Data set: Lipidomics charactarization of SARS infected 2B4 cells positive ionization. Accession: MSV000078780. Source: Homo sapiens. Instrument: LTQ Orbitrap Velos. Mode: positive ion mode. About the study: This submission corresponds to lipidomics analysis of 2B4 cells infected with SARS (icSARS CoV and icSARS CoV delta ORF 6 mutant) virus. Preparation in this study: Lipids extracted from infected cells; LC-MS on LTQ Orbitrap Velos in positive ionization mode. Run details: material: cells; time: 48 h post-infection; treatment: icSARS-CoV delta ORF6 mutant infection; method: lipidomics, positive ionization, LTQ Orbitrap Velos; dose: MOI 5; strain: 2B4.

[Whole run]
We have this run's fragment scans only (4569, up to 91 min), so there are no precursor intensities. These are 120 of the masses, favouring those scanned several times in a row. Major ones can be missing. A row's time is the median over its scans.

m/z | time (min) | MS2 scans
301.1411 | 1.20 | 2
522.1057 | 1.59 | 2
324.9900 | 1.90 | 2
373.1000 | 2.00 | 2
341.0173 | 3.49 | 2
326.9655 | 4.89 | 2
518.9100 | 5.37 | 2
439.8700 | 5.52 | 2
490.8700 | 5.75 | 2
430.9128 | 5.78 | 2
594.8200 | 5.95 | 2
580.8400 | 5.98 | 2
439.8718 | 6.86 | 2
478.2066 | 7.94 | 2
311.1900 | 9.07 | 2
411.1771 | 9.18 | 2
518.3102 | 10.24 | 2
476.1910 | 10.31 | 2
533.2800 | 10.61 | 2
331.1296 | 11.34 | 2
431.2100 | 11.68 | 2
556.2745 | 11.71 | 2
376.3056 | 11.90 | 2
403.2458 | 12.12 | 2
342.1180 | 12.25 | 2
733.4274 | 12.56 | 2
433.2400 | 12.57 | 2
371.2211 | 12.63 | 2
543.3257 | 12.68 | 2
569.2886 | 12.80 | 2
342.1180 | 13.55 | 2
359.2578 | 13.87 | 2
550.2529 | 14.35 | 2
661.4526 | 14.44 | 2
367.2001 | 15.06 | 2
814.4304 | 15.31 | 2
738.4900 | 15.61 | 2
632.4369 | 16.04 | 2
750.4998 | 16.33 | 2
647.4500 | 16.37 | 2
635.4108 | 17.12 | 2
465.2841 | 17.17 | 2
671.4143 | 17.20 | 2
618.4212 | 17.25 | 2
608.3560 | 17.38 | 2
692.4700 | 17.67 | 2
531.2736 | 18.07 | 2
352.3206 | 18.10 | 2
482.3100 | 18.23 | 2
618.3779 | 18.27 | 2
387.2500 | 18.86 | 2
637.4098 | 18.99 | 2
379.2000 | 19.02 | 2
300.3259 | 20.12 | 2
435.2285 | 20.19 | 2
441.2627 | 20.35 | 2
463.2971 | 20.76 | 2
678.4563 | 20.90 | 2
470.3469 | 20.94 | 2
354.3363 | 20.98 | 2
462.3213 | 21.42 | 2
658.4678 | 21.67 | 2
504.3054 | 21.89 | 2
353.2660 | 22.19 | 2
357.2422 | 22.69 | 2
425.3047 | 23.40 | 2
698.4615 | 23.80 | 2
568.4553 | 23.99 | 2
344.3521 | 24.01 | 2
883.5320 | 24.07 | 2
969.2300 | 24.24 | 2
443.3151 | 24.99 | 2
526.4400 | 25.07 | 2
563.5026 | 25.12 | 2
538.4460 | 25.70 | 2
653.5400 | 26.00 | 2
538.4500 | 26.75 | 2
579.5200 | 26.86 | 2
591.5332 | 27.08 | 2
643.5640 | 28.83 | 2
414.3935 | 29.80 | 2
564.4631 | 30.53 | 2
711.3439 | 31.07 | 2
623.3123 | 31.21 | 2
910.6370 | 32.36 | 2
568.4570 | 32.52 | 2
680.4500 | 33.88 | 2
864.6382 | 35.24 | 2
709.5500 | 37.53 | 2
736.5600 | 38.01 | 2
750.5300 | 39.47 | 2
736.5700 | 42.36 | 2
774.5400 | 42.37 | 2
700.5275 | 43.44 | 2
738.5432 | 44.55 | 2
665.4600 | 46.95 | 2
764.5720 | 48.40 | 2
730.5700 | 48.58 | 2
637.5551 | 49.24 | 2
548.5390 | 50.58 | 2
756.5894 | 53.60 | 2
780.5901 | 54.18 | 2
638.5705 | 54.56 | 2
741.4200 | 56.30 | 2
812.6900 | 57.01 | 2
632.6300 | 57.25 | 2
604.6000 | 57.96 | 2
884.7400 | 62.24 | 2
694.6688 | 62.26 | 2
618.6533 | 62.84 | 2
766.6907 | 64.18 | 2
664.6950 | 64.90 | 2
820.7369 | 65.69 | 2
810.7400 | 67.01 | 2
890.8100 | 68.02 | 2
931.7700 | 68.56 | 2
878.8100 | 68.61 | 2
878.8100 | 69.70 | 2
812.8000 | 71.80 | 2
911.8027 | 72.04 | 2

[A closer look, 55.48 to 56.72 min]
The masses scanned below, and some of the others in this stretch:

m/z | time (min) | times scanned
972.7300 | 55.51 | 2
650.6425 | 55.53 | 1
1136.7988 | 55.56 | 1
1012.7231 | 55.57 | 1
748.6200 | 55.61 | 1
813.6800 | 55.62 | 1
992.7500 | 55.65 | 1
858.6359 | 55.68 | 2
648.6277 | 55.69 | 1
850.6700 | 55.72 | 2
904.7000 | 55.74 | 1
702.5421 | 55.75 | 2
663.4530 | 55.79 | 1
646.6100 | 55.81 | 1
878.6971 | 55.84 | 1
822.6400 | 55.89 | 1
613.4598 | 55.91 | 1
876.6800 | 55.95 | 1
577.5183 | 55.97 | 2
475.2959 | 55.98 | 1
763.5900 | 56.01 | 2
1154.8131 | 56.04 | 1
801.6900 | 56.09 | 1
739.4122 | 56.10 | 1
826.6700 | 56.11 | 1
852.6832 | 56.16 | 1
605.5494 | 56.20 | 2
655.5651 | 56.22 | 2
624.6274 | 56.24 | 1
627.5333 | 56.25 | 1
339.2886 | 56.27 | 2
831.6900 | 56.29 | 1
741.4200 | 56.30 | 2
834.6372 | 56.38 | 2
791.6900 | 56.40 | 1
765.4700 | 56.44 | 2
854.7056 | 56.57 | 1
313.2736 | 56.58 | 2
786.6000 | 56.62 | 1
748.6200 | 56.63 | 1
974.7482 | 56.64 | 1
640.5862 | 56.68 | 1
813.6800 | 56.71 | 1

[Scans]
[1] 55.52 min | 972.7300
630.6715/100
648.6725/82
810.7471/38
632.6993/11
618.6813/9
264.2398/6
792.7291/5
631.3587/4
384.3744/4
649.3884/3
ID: Composition C54H102NO13+; not identified further. This scan alone may not settle the call.

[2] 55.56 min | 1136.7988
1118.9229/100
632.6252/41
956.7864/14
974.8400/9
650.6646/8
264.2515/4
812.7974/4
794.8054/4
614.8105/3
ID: Best ion formula, uncertain: C60H114NO18+. This scan alone may not settle the call. Some main peaks are unassigned, so the spectrum may be mixed.

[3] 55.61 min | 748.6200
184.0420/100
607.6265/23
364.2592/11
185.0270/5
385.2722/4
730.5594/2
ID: Best ion formula, uncertain: C42H87NO7P+. This scan alone may not settle the call.

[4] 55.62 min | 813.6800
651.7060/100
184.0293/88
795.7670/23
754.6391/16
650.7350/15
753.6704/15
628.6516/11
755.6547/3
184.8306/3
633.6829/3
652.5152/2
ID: Best ion formula, uncertain: C47H94N2O6P+. This scan alone may not settle the call.

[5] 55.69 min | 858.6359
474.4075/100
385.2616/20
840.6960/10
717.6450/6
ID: Composition C51H89NO7P+; not identified further. This scan alone may not settle the call.

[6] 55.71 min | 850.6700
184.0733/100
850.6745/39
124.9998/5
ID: Best ion formula, uncertain: C50H93NO7P+. This scan alone may not settle the call.

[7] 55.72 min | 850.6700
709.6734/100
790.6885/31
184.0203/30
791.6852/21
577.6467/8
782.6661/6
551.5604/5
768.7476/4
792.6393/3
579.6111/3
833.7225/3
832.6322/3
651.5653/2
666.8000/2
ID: Ion C50H93NO7P+, likely [M+H]+ of C50H92NO7P; structure open. This scan alone may not settle the call.

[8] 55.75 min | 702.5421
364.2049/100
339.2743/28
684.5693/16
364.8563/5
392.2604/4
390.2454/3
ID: Composition C39H77NO7P+; not identified further. This scan alone may not settle the call.

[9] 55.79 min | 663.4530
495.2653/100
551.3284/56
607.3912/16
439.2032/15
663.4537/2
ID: Fragments: 607.3912 C38H56O4P+, 551.3284 C34H48O4P+, 495.2653 C30H40O4P+, 439.2032 C26H32O4P+. [M+H]+ of C42H63O4P; probably Tris(2,4-di-tert-butylphenyl)phosphate, CC(C)(C)c1ccc(OP(=O)(Oc2ccc(C(C)(C)C)cc2C(C)(C)C)Oc2ccc(C(C)(C)C)cc2C(C)(C)C)c(C(C)(C)C)c1 or a near isomer. Class: Organic phosphoric acids and derivatives.
Chance of each structure for C42H63O4P [M+H]+:
40% Tris(2,4-di-tert-butylphenyl)phosphate, CC(C)(C)c1ccc(OP(=O)(Oc2ccc(C(C)(C)C)cc2C(C)(C)C)Oc2ccc(C(C)(C)C)cc2C(C)(C)C)c(C(C)(C)C)c1
4% tris(3,5-ditert-butylphenyl) phosphate, CC(C)(C)c1cc(OP(=O)(Oc2cc(C(C)(C)C)cc(C(C)(C)C)c2)Oc2cc(C(C)(C)C)cc(C(C)(C)C)c2)cc(C(C)(C)C)c1
56% none of these

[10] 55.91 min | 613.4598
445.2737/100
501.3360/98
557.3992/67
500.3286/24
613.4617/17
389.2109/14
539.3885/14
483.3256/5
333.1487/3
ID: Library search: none. Ranked ion formulas (unconfirmed): C42H61O3+ 0.75. The first would be C42H60O3 as [M+H]+. Assuming C42H61O3+: fragments: 557.3992 C38H53O3+, 501.3360 C34H45O3+, 445.2737 C30H37O3+. Precursor loses C4H8 to 557.3992.

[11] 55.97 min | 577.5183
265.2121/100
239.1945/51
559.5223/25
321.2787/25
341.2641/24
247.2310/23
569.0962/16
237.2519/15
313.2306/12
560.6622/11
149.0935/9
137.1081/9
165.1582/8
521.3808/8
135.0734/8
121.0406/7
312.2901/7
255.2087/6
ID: Best ion formula, uncertain: C37H69O4+. This scan alone may not settle the call. Some main peaks are unassigned, so the spectrum may be mixed.

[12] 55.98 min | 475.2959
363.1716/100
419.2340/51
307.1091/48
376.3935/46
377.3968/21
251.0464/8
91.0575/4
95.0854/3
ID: Fragments: 419.2340 C24H36O4P+, 363.1716 C20H28O4P+, 307.1091 C16H20O4P+. Ion C28H44O4P+, likely [M+H]+ of C28H43O4P; structure open.
Chance of each structure for C28H43O4P [M+H]+:
31% bis(2,4-ditert-butylphenyl) hydrogen phosphate, CC(C)(C)c1ccc(OP(=O)(O)Oc2ccc(C(C)(C)C)cc2C(C)(C)C)c(C(C)(C)C)c1
5% bis(2,6-ditert-butylphenyl) hydrogen phosphate, CC(C)(C)c1cccc(C(C)(C)C)c1OP(=O)(O)Oc1c(C(C)(C)C)cccc1C(C)(C)C
5% bis(3,5-ditert-butylphenyl) hydrogen phosphate, CC(C)(C)c1cc(OP(=O)(O)Oc2cc(C(C)(C)C)cc(C(C)(C)C)c2)cc(C(C)(C)C)c1
3% bis(3,5-ditert-butyl-4-hydroxyphenyl)phosphinic acid, CC(C)(C)c1cc(P(=O)(O)c2cc(C(C)(C)C)c(O)c(C(C)(C)C)c2)cc(C(C)(C)C)c1O
56% none of these

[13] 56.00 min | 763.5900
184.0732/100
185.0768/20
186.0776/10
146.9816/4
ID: Best ion formula, uncertain: C41H84N2O8P+.

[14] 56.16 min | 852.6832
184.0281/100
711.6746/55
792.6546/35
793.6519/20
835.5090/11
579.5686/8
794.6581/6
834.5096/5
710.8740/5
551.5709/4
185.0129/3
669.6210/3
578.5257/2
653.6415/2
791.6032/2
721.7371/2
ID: Best ion formula, uncertain: C50H95NO7P+. This scan alone may not settle the call.

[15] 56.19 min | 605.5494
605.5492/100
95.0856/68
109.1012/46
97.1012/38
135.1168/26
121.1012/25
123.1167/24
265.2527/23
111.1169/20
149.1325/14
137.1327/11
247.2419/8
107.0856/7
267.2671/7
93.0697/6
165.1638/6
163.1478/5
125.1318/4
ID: Peaks explained: 135.1168 C10H15+, 123.1167 C9H15+, 121.1012 C9H13+, 109.1012 C8H13+, 97.1012 C7H13+, 95.0856 C7H11+. Ion C39H73O4+, likely [M+H-H2O]+ of C39H74O5; structure open. Class: Glycerolipids.

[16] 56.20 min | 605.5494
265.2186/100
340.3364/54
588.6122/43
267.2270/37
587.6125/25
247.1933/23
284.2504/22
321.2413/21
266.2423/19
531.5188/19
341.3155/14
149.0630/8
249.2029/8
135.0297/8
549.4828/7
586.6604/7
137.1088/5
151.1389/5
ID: Composition C39H73O4+; not identified further. This scan alone may not settle the call.

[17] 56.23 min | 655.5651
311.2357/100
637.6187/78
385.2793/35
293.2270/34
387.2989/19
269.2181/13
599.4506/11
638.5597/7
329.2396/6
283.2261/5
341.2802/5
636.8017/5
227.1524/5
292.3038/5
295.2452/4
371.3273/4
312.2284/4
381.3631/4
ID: Fragments: 311.2357 C22H31O+, 293.2270 C22H29+, 283.2261 C17H31O3+. Best ion formula, uncertain: C43H75O4+.

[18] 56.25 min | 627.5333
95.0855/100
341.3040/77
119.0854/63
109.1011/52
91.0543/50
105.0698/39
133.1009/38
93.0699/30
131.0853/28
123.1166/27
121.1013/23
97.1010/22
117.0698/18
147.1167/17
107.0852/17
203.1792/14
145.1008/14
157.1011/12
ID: Fragment formulas: 341.3040 C21H41O3+, 95.0855 C7H11+. Ion C41H71O4+, likely [M+H-H2O]+ of C41H72O5; structure open. Class: Glycerolipids.

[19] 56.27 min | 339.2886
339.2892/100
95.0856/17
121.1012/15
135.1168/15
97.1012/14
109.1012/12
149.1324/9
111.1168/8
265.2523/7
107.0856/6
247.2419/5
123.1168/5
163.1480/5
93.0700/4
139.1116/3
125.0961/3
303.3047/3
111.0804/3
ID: Fragment formulas: 135.1168 C10H15+, 121.1012 C9H13+, 97.1012 C7H13+, 95.0856 C7H11+. Composition C21H39O3+; not identified further. Possibly formed in the source.

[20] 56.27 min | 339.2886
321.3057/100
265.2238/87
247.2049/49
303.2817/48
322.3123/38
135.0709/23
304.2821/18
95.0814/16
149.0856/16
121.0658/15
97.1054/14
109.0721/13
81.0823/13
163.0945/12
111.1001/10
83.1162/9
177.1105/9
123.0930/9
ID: Best ion formula, uncertain: C21H39O3+. This scan alone may not settle the call. Some main peaks are unassigned, so the spectrum may be mixed.

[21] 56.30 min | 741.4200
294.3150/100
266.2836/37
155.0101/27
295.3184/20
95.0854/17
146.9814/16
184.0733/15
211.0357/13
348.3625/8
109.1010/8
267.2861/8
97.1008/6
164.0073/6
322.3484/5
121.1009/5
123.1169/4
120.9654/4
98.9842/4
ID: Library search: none. No confident formula. Small ions: 109.1010 C8H13+, 97.1008 C7H13+, 95.0854 C7H11+.

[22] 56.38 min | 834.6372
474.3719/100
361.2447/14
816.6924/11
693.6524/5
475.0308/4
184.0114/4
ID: Composition C49H89NO7P+; not identified further. This scan alone may not settle the call.

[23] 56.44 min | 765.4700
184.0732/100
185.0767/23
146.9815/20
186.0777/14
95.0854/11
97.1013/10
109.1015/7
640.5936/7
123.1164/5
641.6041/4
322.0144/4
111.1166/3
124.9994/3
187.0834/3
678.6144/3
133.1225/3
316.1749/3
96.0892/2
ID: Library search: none. No confident formula. Small ions: 109.1015 C8H13+, 97.1013 C7H13+, 95.0854 C7H11+.

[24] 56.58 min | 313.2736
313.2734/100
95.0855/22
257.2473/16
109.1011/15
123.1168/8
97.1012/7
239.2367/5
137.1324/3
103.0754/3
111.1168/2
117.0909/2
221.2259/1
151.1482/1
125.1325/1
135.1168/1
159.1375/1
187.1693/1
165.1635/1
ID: Fragments: 257.2473 C16H33O2+, 109.1011 C8H13+, 95.0855 C7H11+. Composition C19H37O3+; not identified further. Class: Glycerolipids.

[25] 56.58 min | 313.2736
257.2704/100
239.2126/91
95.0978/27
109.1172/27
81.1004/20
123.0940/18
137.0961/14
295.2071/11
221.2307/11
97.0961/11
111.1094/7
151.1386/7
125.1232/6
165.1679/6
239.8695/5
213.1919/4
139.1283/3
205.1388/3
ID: Composition C19H37O3+; not identified further. This scan alone may not settle the call. Some main peaks are unassigned, so the spectrum may be mixed.

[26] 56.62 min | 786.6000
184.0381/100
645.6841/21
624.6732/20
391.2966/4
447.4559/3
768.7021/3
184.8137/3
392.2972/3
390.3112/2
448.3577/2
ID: Best ion formula, uncertain: C44H85NO8P+. This scan alone may not settle the call.

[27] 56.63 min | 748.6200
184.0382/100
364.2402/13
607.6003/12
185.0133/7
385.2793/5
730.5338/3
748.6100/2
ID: Best ion formula, uncertain: C42H87NO7P+. This scan alone may not settle the call.

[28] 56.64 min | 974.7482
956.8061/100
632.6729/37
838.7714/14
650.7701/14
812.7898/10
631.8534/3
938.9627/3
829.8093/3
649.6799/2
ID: Best ion formula, uncertain: C54H104NO13+. This scan alone may not settle the call. Some main peaks are unassigned, so the spectrum may be mixed.

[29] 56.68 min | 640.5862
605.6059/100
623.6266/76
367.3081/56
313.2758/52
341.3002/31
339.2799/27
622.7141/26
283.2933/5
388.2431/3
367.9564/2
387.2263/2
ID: Composition C39H78NO5+; not identified further. Some main peaks are unassigned, so the spectrum may be mixed.

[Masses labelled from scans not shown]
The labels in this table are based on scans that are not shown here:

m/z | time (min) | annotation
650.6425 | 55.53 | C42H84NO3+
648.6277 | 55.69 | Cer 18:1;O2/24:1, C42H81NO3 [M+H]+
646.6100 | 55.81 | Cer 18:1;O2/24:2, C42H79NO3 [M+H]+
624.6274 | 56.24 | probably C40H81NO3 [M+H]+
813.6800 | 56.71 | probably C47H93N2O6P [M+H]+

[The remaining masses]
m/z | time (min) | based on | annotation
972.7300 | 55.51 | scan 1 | probably C54H102NO13+
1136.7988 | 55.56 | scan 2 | tentatively C60H114NO18+ (the spectrum may be mixed)
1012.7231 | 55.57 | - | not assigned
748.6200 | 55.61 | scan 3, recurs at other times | tentatively C42H87NO7P+ (perhaps background, or a peak's tail)
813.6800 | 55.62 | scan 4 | tentatively C47H94N2O6P+
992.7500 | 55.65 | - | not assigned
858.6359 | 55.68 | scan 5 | probably C51H89NO7P+
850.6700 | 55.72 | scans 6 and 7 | probably C50H92NO7P [M+H]+
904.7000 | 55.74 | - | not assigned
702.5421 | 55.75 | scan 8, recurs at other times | probably C39H77NO7P+ (perhaps background, or a peak's tail)
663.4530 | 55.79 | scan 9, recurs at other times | likely Tris(2,4-di-tert-butylphenyl)phosphate or an isomer, C42H63O4P [M+H]+, usually a lab contaminant (perhaps background, or a peak's tail)
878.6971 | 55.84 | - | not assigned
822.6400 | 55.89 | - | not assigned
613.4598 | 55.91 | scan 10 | not assigned
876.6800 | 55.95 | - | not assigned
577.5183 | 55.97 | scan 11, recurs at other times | tentatively C37H69O4+ (the spectrum may be mixed) (perhaps background, or a peak's tail)
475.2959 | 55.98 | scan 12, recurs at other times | probably C28H43O4P [M+H]+ (perhaps background, or a peak's tail)
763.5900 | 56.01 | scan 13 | tentatively C41H84N2O8P+
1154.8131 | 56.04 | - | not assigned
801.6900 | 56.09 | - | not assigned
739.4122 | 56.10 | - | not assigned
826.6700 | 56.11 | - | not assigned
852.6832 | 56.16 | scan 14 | tentatively C50H95NO7P+
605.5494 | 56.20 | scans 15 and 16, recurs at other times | probably C39H74O5 [M+H-H2O]+ (perhaps background, or a peak's tail)
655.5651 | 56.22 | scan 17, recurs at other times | tentatively C43H75O4+ (perhaps background, or a peak's tail)
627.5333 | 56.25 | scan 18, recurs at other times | probably C41H72O5 [M+H-H2O]+ (perhaps background, or a peak's tail)
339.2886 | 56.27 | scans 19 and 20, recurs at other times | C21H39O3+ (perhaps background, or a peak's tail)
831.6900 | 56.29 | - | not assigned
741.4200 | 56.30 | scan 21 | not assigned
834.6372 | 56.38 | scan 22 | probably C49H89NO7P+
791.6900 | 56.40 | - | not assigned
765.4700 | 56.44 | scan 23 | not assigned
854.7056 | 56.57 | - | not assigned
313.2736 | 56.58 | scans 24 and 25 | C19H37O3+
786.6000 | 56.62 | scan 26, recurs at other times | tentatively C44H85NO8P+ (perhaps background, or a peak's tail)
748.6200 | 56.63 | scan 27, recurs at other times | tentatively C42H87NO7P+ (perhaps background, or a peak's tail)
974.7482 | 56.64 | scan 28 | tentatively C54H104NO13+ (the spectrum may be mixed)
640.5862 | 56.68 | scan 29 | probably C39H78NO5+ (the spectrum may be mixed)